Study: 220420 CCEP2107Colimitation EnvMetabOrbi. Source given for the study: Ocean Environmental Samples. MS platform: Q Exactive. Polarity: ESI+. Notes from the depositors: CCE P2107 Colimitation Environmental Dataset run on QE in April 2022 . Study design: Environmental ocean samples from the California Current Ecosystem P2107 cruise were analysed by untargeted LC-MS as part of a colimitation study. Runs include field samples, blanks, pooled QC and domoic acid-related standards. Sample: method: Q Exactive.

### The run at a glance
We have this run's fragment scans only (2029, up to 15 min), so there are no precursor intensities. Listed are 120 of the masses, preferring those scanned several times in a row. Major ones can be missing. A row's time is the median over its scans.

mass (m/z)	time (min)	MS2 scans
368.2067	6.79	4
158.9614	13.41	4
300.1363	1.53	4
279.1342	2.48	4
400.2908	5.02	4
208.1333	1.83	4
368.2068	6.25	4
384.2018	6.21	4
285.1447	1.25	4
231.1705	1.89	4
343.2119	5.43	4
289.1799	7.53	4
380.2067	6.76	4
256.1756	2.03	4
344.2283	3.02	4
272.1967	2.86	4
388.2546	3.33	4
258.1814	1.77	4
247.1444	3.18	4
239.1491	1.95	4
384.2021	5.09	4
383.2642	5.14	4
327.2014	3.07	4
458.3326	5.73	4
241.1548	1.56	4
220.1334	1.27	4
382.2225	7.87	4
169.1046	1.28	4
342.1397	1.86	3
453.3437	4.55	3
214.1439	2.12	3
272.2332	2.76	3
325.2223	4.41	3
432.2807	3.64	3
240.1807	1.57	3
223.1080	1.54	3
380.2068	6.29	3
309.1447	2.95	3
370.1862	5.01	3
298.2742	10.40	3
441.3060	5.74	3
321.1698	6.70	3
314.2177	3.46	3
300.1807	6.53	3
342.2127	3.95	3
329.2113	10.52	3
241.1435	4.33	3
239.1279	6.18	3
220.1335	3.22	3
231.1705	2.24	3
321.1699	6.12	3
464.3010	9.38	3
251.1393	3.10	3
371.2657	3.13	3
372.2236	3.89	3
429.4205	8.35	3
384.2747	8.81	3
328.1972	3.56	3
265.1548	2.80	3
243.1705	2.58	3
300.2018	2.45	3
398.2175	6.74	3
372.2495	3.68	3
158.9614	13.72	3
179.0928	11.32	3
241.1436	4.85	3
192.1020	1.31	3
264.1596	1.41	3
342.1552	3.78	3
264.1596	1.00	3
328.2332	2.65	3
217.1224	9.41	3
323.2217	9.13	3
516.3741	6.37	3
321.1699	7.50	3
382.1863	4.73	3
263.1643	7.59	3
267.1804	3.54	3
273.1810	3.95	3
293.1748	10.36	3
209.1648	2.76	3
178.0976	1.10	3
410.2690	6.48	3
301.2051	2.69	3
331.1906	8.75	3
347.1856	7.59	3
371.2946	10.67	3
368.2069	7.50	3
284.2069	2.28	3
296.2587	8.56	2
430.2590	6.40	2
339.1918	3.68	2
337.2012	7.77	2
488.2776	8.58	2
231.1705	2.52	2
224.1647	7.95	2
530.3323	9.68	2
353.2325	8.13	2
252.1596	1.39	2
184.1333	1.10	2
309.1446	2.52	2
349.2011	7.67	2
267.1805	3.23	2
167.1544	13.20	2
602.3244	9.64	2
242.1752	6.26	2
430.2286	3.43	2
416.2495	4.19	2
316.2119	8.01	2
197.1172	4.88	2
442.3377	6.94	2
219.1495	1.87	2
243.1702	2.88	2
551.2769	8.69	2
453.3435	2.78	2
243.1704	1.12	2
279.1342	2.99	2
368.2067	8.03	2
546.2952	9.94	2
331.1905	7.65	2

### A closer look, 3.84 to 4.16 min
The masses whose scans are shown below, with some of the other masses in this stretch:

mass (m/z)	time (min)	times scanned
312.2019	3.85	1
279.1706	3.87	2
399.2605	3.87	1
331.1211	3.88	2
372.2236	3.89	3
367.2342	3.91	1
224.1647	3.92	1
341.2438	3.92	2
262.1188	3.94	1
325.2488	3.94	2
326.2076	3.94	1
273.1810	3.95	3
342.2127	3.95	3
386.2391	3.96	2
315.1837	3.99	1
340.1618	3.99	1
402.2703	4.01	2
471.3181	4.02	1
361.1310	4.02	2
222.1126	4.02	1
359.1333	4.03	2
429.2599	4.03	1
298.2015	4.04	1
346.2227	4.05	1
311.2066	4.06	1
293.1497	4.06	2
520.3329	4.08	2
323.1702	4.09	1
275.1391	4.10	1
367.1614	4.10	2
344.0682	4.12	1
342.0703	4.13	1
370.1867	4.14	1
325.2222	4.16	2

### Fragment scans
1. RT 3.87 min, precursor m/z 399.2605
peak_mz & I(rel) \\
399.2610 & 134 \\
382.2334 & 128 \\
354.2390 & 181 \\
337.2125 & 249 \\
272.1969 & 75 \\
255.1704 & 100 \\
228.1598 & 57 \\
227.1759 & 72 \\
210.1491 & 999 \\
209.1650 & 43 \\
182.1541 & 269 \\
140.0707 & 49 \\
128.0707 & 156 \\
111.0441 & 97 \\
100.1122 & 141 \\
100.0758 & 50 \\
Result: Ion C19H35N4O5+, likely [M+H]+ of C19H34N4O5; structure open. Likely class: Carboxylic acids and derivatives.
Annotated peaks: 100.0758 C5H10NO+ | 100.1122 C6H14N+ | 111.0441 C6H7O2+ | 128.0707 C6H10NO2+ | 140.0707 C7H10NO2+ | 182.1541 C11H20NO+ | 209.1650 C12H21N2O+ | 210.1491 C12H20NO2+ | 227.1759 C12H23N2O2+ | 228.1598 C12H22NO3+ | 255.1704 C13H23N2O3+ | 272.1969 C13H26N3O3+ | 337.2125 C18H29N2O4+ loss of CH6N2O | 354.2390 C18H32N3O4+ loss of CH3NO | 382.2334 C19H32N3O5+ loss of NH3 | 399.2610 C19H35N4O5+ (precursor)

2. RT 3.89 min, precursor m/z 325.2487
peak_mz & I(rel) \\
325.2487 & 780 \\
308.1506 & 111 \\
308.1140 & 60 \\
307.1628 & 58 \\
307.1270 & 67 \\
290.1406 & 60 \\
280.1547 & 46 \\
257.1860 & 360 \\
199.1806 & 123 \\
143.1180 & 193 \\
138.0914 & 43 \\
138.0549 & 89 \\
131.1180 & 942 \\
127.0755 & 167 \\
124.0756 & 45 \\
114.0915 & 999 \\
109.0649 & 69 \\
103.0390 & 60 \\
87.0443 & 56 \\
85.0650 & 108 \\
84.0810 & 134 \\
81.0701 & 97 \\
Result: Composition C18H33N2O3+; not identified further.
Annotated peaks: 81.0701 C6H9+ | 84.0810 C5H10N+ | 85.0650 C5H9O+ | 87.0443 C4H7O2+ | 103.0390 C4H7O3+ | 109.0649 C7H9O+ | 114.0915 C6H12NO+ | 124.0756 C7H10NO+ | 127.0755 C7H11O2+ | 131.1180 C6H15N2O+ | 138.0549 C7H8NO2+ | 138.0914 C8H12NO+ | 143.1180 C7H15N2O+ | 199.1806 C11H23N2O+ | 257.1860 C13H25N2O3+ loss of C5H8 | 325.2487 C18H33N2O3+ (precursor)

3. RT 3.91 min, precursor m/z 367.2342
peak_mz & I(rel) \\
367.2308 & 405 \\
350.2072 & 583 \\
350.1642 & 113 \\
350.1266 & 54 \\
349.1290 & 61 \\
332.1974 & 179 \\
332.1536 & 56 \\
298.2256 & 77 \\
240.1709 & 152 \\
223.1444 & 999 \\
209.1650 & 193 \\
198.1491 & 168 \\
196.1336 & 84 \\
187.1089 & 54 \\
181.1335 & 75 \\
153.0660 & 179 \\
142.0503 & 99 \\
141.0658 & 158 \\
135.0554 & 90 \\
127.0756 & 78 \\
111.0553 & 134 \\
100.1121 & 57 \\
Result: Composition C18H31N4O4+; not identified further.
Annotated peaks: 100.1121 C6H14N+ | 111.0553 C5H7N2O+ | 127.0756 C7H11O2+ | 135.0554 C7H7N2O+ | 141.0658 C6H9N2O2+ | 142.0503 C6H8NO3+ | 153.0660 C7H9N2O2+ | 181.1335 C10H17N2O+ | 187.1089 C8H15N2O3+ | 196.1336 C11H18NO2+ | 198.1491 C11H20NO2+ | 209.1650 C12H21N2O+ | 223.1444 C12H19N2O2+ | 240.1709 C12H22N3O2+ | 332.1974 C18H26N3O3+ loss of H2O + NH3 | 350.2072 C18H28N3O4+ loss of NH3 | 367.2308 C18H31N4O4+ (precursor)

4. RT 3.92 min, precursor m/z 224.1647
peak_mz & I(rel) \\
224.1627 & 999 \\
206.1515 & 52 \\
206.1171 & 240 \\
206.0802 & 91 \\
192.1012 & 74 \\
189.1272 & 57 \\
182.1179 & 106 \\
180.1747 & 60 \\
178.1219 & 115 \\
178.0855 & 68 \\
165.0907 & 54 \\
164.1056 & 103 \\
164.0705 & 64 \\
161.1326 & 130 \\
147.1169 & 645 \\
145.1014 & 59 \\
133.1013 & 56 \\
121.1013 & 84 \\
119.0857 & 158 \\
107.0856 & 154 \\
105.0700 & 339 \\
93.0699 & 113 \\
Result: Precursor loses C3H6 to 182.1179, C2H6O to 178.1219. Small ions: 161.1326 C12H17+, 147.1169 C11H15+, 119.0857 C9H11+, 107.0856 C8H11+, 105.0700 C8H9+, 93.0699 C7H9+. No confident formula. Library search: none.

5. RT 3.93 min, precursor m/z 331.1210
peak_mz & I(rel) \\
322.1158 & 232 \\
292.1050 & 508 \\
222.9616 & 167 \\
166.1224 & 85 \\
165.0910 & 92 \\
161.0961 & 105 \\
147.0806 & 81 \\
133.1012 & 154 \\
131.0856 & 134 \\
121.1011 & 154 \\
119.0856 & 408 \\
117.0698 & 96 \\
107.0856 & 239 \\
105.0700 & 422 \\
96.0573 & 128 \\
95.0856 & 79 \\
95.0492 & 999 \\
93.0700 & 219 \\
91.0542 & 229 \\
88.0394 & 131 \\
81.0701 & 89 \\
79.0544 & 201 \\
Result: Small ions: 166.1224 C10H16NO+, 131.0856 C10H11+, 119.0856 C9H11+, 117.0698 C9H9+, 107.0856 C8H11+, 105.0700 C8H9+, 95.0856 C7H11+, 95.0492 C6H7O+, 93.0700 C7H9+, 91.0542 C7H7+, 88.0394 C3H6NO2+, 81.0701 C6H9+, 79.0544 C6H7+. No confident formula. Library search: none.

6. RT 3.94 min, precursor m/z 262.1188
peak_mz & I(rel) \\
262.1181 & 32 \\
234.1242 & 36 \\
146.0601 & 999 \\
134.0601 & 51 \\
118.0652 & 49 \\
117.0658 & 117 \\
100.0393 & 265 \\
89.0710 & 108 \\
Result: Ion C13H16N3O3+, likely [M+H]+ of C13H15N3O3; structure open.
Annotated peaks: 89.0710 C3H9N2O+ | 100.0393 C4H6NO2+ | 117.0658 C4H9N2O2+ | 118.0652 C8H8N+ | 134.0601 C8H8NO+ | 146.0601 C9H8NO+ | 262.1181 C13H16N3O3+ (precursor)

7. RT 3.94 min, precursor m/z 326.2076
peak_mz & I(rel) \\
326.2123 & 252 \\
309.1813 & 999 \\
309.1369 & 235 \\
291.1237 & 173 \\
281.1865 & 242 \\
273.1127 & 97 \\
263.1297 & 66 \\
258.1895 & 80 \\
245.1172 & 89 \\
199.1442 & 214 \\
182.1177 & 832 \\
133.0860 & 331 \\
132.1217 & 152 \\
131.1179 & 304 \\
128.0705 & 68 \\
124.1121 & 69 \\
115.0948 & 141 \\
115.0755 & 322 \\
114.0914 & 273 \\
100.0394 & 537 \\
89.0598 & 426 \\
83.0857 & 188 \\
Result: Composition C16H28N3O4+; not identified further.
Annotated peaks: 83.0857 C6H11+ | 100.0394 C4H6NO2+ | 114.0914 C6H12NO+ | 115.0755 C6H11O2+ | 124.1121 C8H14N+ | 128.0705 C6H10NO2+ | 131.1179 C6H15N2O+ | 182.1177 C10H16NO2+ | 199.1442 C10H19N2O2+ | 281.1865 C15H25N2O3+ loss of CH3NO | 309.1813 C16H25N2O4+ loss of NH3

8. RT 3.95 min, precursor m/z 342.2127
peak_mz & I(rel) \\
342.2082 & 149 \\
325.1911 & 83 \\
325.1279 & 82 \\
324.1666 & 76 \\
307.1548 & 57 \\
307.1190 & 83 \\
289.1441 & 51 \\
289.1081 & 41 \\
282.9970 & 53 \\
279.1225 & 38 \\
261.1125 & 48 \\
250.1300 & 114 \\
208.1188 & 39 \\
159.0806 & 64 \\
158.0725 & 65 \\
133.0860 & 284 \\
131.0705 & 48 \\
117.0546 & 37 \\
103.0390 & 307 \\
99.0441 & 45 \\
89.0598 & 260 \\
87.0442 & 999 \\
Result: Ion C14H32NO8+, likely [M+NH4]+ of C14H28O8; structure open.
Annotated peaks: 87.0442 C4H7O2+ | 89.0598 C4H9O2+ | 99.0441 C5H7O2+ | 103.0390 C4H7O3+ | 131.0705 C6H11O3+ | 159.0806 C11H11O+

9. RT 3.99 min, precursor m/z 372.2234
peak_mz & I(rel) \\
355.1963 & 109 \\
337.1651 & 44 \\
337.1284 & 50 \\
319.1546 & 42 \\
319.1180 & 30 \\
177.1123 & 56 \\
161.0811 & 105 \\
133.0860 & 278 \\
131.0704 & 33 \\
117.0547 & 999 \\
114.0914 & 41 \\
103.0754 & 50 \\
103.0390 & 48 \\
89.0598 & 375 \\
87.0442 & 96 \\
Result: Likely COC(=O)COCCOCCOCCOCCOCCOCCO (C15H30O9, [M+NH4]+).
Annotated peaks: 87.0442 C4H7O2+ | 89.0598 C4H9O2+ (piece *CCOCCO) | 103.0390 C4H7O3+ | 103.0754 C5H11O2+ | 117.0547 C5H9O3+ | 161.0811 C7H13O4+ | 177.1123 C8H17O4+ (piece *CCOCCOCCOCCO) | 355.1963 C15H31O9+ loss of NH3
Structure candidates for C15H30O9 [M+NH4]+, most likely first: COC(=O)COCCOCCOCCOCCOCCOCCO 72% | O=C(O)CCOCCOCCOCCOCCOCCOCCO 5% | none of these 23%

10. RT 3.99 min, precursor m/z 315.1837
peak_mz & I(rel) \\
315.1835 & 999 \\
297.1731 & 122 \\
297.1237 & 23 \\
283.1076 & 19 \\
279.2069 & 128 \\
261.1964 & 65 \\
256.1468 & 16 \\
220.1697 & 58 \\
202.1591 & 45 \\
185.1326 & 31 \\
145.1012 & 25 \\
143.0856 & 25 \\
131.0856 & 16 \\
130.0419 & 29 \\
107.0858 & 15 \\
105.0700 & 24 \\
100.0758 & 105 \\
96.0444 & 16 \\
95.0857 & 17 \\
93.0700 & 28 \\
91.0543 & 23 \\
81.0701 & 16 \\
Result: Precursor loses H2O to 297.1731, HCl to 279.2069. Small ions: 143.0856 C11H11+, 131.0856 C10H11+, 107.0858 C8H11+, 105.0700 C8H9+, 100.0758 C5H10NO+, 96.0444 C5H6NO+, 95.0857 C7H11+, 93.0700 C7H9+, 91.0543 C7H7+, 81.0701 C6H9+. Candidate ion formulas, none certain: C16H28ClN2O2+, score 0.18. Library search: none.

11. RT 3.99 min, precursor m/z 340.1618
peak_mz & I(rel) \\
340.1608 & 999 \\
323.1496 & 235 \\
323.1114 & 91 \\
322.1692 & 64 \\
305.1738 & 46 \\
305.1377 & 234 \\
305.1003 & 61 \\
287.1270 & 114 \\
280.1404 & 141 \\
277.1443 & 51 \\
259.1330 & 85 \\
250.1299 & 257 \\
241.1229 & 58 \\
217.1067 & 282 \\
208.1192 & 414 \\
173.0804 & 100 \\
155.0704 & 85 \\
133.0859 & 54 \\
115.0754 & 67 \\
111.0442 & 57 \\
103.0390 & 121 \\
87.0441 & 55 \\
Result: Precursor loses C2H4O2 to 280.1404, C5H8O4 to 208.1192. Small ions: 155.0704 C8H11O3+, 115.0754 C6H11O2+, 111.0442 C6H7O2+, 103.0390 C4H7O3+, 87.0441 C4H7O2+. No confident formula. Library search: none.

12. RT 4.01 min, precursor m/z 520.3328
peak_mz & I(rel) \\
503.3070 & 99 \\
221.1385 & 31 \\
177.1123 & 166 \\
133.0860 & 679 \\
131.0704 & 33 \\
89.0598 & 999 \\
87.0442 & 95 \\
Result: Level 2: undecaethylene glycol | C22H46O12 | [M+NH4]+ | O(CCOCCOCCO)CCOCCOCCOCCOCCOCCOCCOCCO A positional isomer or stereoisomer could give the same spectrum.
Annotated peaks: 87.0442 C4H7O2+ | 89.0598 C4H9O2+ (piece *CCOCCO) | 131.0704 C6H11O3+ | 177.1123 C8H17O4+ (piece *CCOCCOCCOCCO) | 221.1385 C10H21O5+ (piece *CCOCCOCCOCCOCCO) | 503.3070 C22H47O12+ loss of NH3

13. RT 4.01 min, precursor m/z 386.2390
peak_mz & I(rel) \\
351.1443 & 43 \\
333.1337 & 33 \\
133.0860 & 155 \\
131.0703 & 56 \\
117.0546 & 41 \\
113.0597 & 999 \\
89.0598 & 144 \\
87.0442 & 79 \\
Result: Ion C16H36NO9+, likely [M+NH4]+ of C16H32O9; structure open.
Annotated peaks: 87.0442 C4H7O2+ | 89.0598 C4H9O2+ | 113.0597 C6H9O2+ | 117.0546 C5H9O3+ | 131.0703 C6H11O3+

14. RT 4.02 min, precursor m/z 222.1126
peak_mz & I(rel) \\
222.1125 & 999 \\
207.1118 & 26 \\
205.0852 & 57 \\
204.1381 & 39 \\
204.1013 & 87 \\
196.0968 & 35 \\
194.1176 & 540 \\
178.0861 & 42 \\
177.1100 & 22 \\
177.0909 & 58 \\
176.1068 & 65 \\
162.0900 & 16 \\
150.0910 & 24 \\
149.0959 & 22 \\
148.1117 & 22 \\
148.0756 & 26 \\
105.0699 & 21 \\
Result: Composition C12H16NO3+; not identified further.
Annotated peaks: 148.0756 C9H10NO+ loss of C3H6O2 | 148.1117 C10H14N+ loss of C2H2O3 | 149.0959 C10H13O+ loss of C2H3NO2 | 150.0910 C9H12NO+ loss of C3H4O2 | 176.1068 C11H14NO+ loss of CH2O2 | 177.0909 C11H13O2+ loss of CH3NO | 178.0861 C10H12NO2+ loss of C2H4O | 194.1176 C11H16NO2+ loss of CO | 196.0968 C10H14NO3+ loss of C2H2 | 204.1013 C12H14NO2+ loss of H2O | 205.0852 C12H13O3+ loss of NH3 | 222.1125 C12H16NO3+ (precursor)

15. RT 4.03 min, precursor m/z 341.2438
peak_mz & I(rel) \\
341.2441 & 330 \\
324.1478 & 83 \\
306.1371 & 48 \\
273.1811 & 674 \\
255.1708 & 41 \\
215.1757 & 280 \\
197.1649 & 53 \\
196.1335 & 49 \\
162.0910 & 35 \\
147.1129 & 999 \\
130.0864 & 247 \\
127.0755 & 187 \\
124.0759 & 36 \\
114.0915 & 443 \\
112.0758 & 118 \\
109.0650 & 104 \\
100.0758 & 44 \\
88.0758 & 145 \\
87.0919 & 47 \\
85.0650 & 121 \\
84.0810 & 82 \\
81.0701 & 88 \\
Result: Ion C18H33N2O4+, likely [M+H]+ of C18H32N2O4; structure open.
Annotated peaks: 81.0701 C6H9+ | 84.0810 C5H10N+ | 85.0650 C5H9O+ | 87.0919 C4H11N2+ | 88.0758 C4H10NO+ | 100.0758 C5H10NO+ | 109.0650 C7H9O+ | 112.0758 C6H10NO+ | 114.0915 C6H12NO+ | 127.0755 C7H11O2+ | 130.0864 C6H12NO2+ | 147.1129 C6H15N2O2+ | 196.1335 C11H18NO2+ | 197.1649 C11H21N2O+ | 215.1757 C11H23N2O2+ | 255.1708 C13H23N2O3+ loss of C5H10O | 273.1811 C13H25N2O4+ loss of C5H8 | 341.2441 C18H33N2O4+ (precursor)

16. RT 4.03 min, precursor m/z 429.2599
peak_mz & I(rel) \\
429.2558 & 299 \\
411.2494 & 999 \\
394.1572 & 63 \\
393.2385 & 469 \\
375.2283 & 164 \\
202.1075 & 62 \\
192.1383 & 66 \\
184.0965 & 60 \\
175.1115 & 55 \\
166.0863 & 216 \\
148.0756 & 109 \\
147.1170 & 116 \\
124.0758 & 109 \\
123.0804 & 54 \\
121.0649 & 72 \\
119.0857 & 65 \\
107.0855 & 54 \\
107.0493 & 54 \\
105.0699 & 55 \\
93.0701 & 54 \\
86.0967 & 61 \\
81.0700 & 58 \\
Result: Ion C21H37N2O7+, likely [M+H]+ of C21H36N2O7; structure open.
Annotated peaks: 81.0700 C6H9+ | 86.0967 C5H12N+ | 93.0701 C7H9+ | 105.0699 C8H9+ | 107.0493 C7H7O+ | 107.0855 C8H11+ | 119.0857 C9H11+ | 121.0649 C8H9O+ | 123.0804 C8H11O+ | 124.0758 C7H10NO+ | 147.1170 C11H15+ | 148.0756 C9H10NO+ | 166.0863 C9H12NO2+ | 175.1115 C12H15O+ | 184.0965 C9H14NO3+ | 192.1383 C12H18NO+ | 202.1075 C9H16NO4+ | 375.2283 C21H31N2O4+ loss of 3 H2O | 393.2385 C21H33N2O5+ loss of 2 H2O | 411.2494 C21H35N2O6+ loss of H2O | 429.2558 C21H37N2O7+ (precursor)

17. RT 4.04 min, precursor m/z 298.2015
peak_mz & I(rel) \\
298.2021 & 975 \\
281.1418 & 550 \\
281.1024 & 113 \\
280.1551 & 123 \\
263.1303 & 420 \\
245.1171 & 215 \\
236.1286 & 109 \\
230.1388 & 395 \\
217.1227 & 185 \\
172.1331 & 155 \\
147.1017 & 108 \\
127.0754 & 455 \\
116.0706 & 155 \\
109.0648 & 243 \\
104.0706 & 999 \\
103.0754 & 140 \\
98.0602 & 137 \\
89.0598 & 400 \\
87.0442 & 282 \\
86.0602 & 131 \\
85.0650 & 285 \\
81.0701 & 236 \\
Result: Composition C16H28NO4+; not identified further.
Annotated peaks: 81.0701 C6H9+ | 85.0650 C5H9O+ | 86.0602 C4H8NO+ | 87.0442 C4H7O2+ | 98.0602 C5H8NO+ | 103.0754 C5H11O2+ | 104.0706 C4H10NO2+ | 109.0648 C7H9O+ | 116.0706 C5H10NO2+ | 127.0754 C7H11O2+ | 147.1017 C7H15O3+ | 172.1331 C9H18NO2+ | 217.1227 C14H17O2+ | 230.1388 C11H20NO4+ loss of C5H8 | 236.1286 C13H18NO3+ | 298.2021 C16H28NO4+ (precursor)

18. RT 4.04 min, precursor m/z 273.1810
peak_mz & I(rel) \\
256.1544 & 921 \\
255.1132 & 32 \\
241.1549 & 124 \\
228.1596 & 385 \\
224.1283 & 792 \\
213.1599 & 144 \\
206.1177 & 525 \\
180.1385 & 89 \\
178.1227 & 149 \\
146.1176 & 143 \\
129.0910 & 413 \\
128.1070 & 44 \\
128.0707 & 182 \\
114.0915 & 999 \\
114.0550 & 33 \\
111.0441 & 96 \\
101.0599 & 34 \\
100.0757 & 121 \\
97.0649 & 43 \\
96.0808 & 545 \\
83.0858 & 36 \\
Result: Composition C13H25N2O4+; not identified further.
Annotated peaks: 96.0808 C6H10N+ | 97.0649 C6H9O+ | 100.0757 C5H10NO+ | 111.0441 C6H7O2+ | 114.0915 C6H12NO+ | 128.0707 C6H10NO2+ | 128.1070 C7H14NO+ | 129.0910 C7H13O2+ | 146.1176 C7H16NO2+ | 178.1227 C11H16NO+ | 180.1385 C11H18NO+ loss of C2H7NO3 | 206.1177 C12H16NO2+ | 213.1599 C11H21N2O2+ loss of C2H4O2 | 224.1283 C12H18NO3+ | 228.1596 C12H22NO3+ loss of CH3NO | 241.1549 C12H21N2O3+ loss of CH4O | 256.1544 C13H22NO4+ loss of NH3

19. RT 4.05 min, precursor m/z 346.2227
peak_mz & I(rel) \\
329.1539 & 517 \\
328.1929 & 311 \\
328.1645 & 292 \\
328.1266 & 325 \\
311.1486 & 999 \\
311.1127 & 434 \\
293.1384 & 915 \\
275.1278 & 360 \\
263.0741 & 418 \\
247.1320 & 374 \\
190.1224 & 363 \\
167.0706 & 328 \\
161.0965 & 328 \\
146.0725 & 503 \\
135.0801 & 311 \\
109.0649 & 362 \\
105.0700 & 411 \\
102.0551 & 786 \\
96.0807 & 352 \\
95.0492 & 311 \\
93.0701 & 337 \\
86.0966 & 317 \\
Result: Ion C17H32NO6+, likely [M+H]+ of C17H31NO6; structure open. This scan alone may not settle the call.
Annotated peaks: 86.0966 C5H12N+ | 93.0701 C7H9+ | 95.0492 C6H7O+ | 96.0807 C6H10N+ | 102.0551 C4H8NO2+ | 105.0700 C8H9+ | 109.0649 C7H9O+ | 135.0801 C9H11O+ | 146.0725 C10H10O+• | 161.0965 C11H13O+ | 167.0706 C9H11O3+ | 190.1224 C12H16NO+

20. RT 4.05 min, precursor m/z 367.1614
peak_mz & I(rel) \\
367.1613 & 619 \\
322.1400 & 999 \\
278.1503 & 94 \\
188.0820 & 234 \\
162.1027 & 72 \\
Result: Ion formula probably C16H23N4O6+.
Annotated peaks: 162.1027 C9H12N3+ | 188.0820 C10H10N3O+ | 278.1503 C14H20N3O3+ loss of C2H3NO3 | 322.1400 C15H20N3O5+ loss of CH3NO | 367.1613 C16H23N4O6+ (precursor)

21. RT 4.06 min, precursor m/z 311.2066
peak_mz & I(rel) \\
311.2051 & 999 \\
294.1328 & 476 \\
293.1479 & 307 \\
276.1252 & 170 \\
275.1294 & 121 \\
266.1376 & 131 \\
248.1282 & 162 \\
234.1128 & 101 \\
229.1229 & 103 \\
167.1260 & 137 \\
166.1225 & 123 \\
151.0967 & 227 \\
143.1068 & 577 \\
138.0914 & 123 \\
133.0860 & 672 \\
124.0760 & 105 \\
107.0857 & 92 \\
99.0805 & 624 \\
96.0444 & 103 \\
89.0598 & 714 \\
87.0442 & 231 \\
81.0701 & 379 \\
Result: Ion C14H31O7+, likely [M+H]+ of C14H30O7; structure open. This scan alone may not settle the call.
Annotated peaks: 81.0701 C6H9+ | 87.0442 C4H7O2+ | 89.0598 C4H9O2+ | 99.0805 C6H11O+ | 107.0857 C8H11+ | 143.1068 C8H15O2+ | 151.0967 C6H15O4+ | 311.2051 C14H31O7+ (precursor)

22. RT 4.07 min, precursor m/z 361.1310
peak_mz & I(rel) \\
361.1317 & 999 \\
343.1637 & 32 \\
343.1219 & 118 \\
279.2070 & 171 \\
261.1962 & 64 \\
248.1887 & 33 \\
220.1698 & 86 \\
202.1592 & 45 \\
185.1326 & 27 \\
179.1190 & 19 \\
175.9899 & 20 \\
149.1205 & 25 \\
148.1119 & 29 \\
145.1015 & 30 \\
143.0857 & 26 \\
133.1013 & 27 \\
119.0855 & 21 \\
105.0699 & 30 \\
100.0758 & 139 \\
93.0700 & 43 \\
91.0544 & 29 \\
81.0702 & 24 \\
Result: Small ions: 148.1119 C10H14N+, 143.0857 C11H11+, 119.0855 C9H11+, 105.0699 C8H9+, 100.0758 C5H10NO+, 93.0700 C7H9+, 91.0544 C7H7+, 81.0702 C6H9+. No confident formula. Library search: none.

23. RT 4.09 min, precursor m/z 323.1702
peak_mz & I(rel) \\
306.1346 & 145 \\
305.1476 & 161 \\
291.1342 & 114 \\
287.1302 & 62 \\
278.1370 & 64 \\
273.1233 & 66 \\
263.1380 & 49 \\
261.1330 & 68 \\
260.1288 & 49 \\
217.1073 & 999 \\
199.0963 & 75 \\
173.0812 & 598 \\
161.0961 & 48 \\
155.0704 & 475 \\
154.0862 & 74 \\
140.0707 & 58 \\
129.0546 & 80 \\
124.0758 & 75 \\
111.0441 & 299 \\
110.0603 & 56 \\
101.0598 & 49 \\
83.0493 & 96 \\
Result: Composition C14H27O8+; not identified further.
Annotated peaks: 83.0493 C5H7O+ | 101.0598 C5H9O2+ | 111.0441 C6H7O2+ | 129.0546 C6H9O3+ | 155.0704 C8H11O3+ | 161.0961 C11H13O+ | 173.0812 C8H13O4+ | 217.1073 C10H17O5+ | 261.1330 C12H21O6+ loss of C2H6O2

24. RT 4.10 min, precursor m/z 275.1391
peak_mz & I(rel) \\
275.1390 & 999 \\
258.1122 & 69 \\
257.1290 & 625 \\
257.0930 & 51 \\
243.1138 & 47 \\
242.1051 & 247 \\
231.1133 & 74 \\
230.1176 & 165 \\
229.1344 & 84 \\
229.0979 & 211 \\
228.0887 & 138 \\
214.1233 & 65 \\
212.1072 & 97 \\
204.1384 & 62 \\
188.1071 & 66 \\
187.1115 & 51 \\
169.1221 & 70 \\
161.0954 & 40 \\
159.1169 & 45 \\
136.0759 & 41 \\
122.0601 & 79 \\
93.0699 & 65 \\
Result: Composition C15H19N2O3+; not identified further.
Annotated peaks: 93.0699 C7H9+ | 122.0601 C7H8NO+ | 136.0759 C8H10NO+ | 159.1169 C12H15+ | 161.0954 C11H13O+ | 187.1115 C13H15O+ loss of C2H4N2O2 | 188.1071 C12H14NO+ loss of C3H5NO2 | 204.1384 C13H18NO+ loss of C2HNO2 | 212.1072 C14H14NO+ loss of CH5NO2 | 214.1233 C14H16NO+ loss of CH3NO2 | 228.0887 C13H12N2O2+• | 229.0979 C13H13N2O2+ loss of C2H6O | 229.1344 C14H17N2O+ loss of CH2O2 | 230.1176 C14H16NO2+ loss of CH3NO | 231.1133 C13H15N2O2+ loss of C2H4O | 242.1051 C14H14N2O2+• | 243.1138 C14H15N2O2+ loss of CH4O | 257.1290 C15H17N2O2+ loss of H2O | 258.1122 C15H16NO3+ loss of NH3 | 275.1390 C15H19N2O3+ (precursor)

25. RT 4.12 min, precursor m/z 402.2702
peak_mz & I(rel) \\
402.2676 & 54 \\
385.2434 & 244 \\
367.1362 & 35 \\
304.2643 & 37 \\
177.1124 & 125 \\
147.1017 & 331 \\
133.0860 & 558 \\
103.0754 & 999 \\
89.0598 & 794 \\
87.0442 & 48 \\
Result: Likely COCCOCCOCCOCCOCCOCCOCCOCCO (C17H36O9, [M+NH4]+).
Annotated peaks: 87.0442 C4H7O2+ | 89.0598 C4H9O2+ | 103.0754 C5H11O2+ (piece *CCOCCOC) | 147.1017 C7H15O3+ (piece *CCOCCOCCOC) | 177.1124 C8H17O4+ | 385.2434 C17H37O9+ loss of NH3 | 402.2676 C17H40NO9+ (precursor)
Structure candidates for C17H36O9 [M+NH4]+, most likely first: COCCOCCOCCOCCOCCOCCOCCOCCO 76% | none of these 24%

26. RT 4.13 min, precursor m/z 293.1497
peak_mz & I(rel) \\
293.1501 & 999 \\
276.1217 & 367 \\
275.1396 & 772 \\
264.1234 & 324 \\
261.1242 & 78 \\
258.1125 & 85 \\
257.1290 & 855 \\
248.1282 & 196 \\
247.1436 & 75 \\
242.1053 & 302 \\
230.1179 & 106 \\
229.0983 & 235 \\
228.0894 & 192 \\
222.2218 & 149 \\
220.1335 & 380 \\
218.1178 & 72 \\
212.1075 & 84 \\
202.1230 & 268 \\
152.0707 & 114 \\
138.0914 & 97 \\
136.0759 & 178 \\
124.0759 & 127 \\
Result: Ion C15H21N2O4+, likely [M+H]+ of C15H20N2O4; structure open. This scan alone may not settle the call.
Annotated peaks: 124.0759 C7H10NO+ | 136.0759 C8H10NO+ | 138.0914 C8H12NO+ | 152.0707 C8H10NO2+ | 202.1230 C13H16NO+ loss of C2H5NO3 | 212.1075 C14H14NO+ | 218.1178 C13H16NO2+ loss of C2H5NO2 | 220.1335 C13H18NO2+ loss of C2H3NO2 | 228.0894 C13H12N2O2+• | 229.0983 C13H13N2O2+ | 230.1179 C14H16NO2+ loss of CH5NO2 | 242.1053 C14H14N2O2+• | 247.1436 C14H19N2O2+ loss of CH2O2 | 248.1282 C14H18NO3+ loss of CH3NO | 257.1290 C15H17N2O2+ loss of 2 H2O | 258.1125 C15H16NO3+ loss of H2O + NH3 | 261.1242 C14H17N2O3+ loss of CH4O | 264.1234 C14H18NO4+ loss of CH3N | 275.1396 C15H19N2O3+ loss of H2O | 293.1501 C15H21N2O4+ (precursor)

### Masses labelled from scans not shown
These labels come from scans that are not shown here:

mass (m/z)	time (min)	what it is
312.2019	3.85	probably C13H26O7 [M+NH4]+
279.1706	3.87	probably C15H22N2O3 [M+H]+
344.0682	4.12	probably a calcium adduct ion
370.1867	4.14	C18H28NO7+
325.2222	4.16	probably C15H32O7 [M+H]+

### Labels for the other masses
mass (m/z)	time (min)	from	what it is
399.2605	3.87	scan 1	probably C19H34N4O5 [M+H]+
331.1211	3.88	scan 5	unassigned
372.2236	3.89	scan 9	likely COC(=O)COCCOCCOCCOCCOCCOCCO, C15H30O9 [M+NH4]+, usually a lab contaminant
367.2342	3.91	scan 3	C18H31N4O4+
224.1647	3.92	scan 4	unassigned
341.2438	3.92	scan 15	probably C18H32N2O4 [M+H]+
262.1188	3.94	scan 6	probably C13H15N3O3 [M+H]+
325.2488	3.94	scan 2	C18H33N2O3+
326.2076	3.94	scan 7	C16H28N3O4+
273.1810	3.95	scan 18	C13H25N2O4+
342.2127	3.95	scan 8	probably C14H28O8 [M+NH4]+
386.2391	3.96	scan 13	probably C16H32O9 [M+NH4]+
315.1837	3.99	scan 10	unassigned
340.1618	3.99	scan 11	unassigned
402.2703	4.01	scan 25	likely COCCOCCOCCOCCOCCOCCOCCOCCO, C17H36O9 [M+NH4]+, usually a lab contaminant
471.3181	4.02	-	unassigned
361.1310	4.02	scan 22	unassigned
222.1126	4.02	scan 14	C12H16NO3+
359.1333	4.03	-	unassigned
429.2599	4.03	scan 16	probably C21H36N2O7 [M+H]+
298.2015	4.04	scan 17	C16H28NO4+
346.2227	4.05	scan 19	probably C17H31NO6 [M+H]+
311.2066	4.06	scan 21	probably C14H30O7 [M+H]+, in a PEG-type series, so probably a contaminant
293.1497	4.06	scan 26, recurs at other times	probably C15H20N2O4 [M+H]+ (perhaps background, or a peak's tail)
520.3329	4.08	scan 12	putatively undecaethylene glycol, C22H46O12 [M+NH4]+, usually a lab contaminant
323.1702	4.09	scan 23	C14H27O8+
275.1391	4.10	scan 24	C15H19N2O3+
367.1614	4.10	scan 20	tentatively C16H23N4O6+
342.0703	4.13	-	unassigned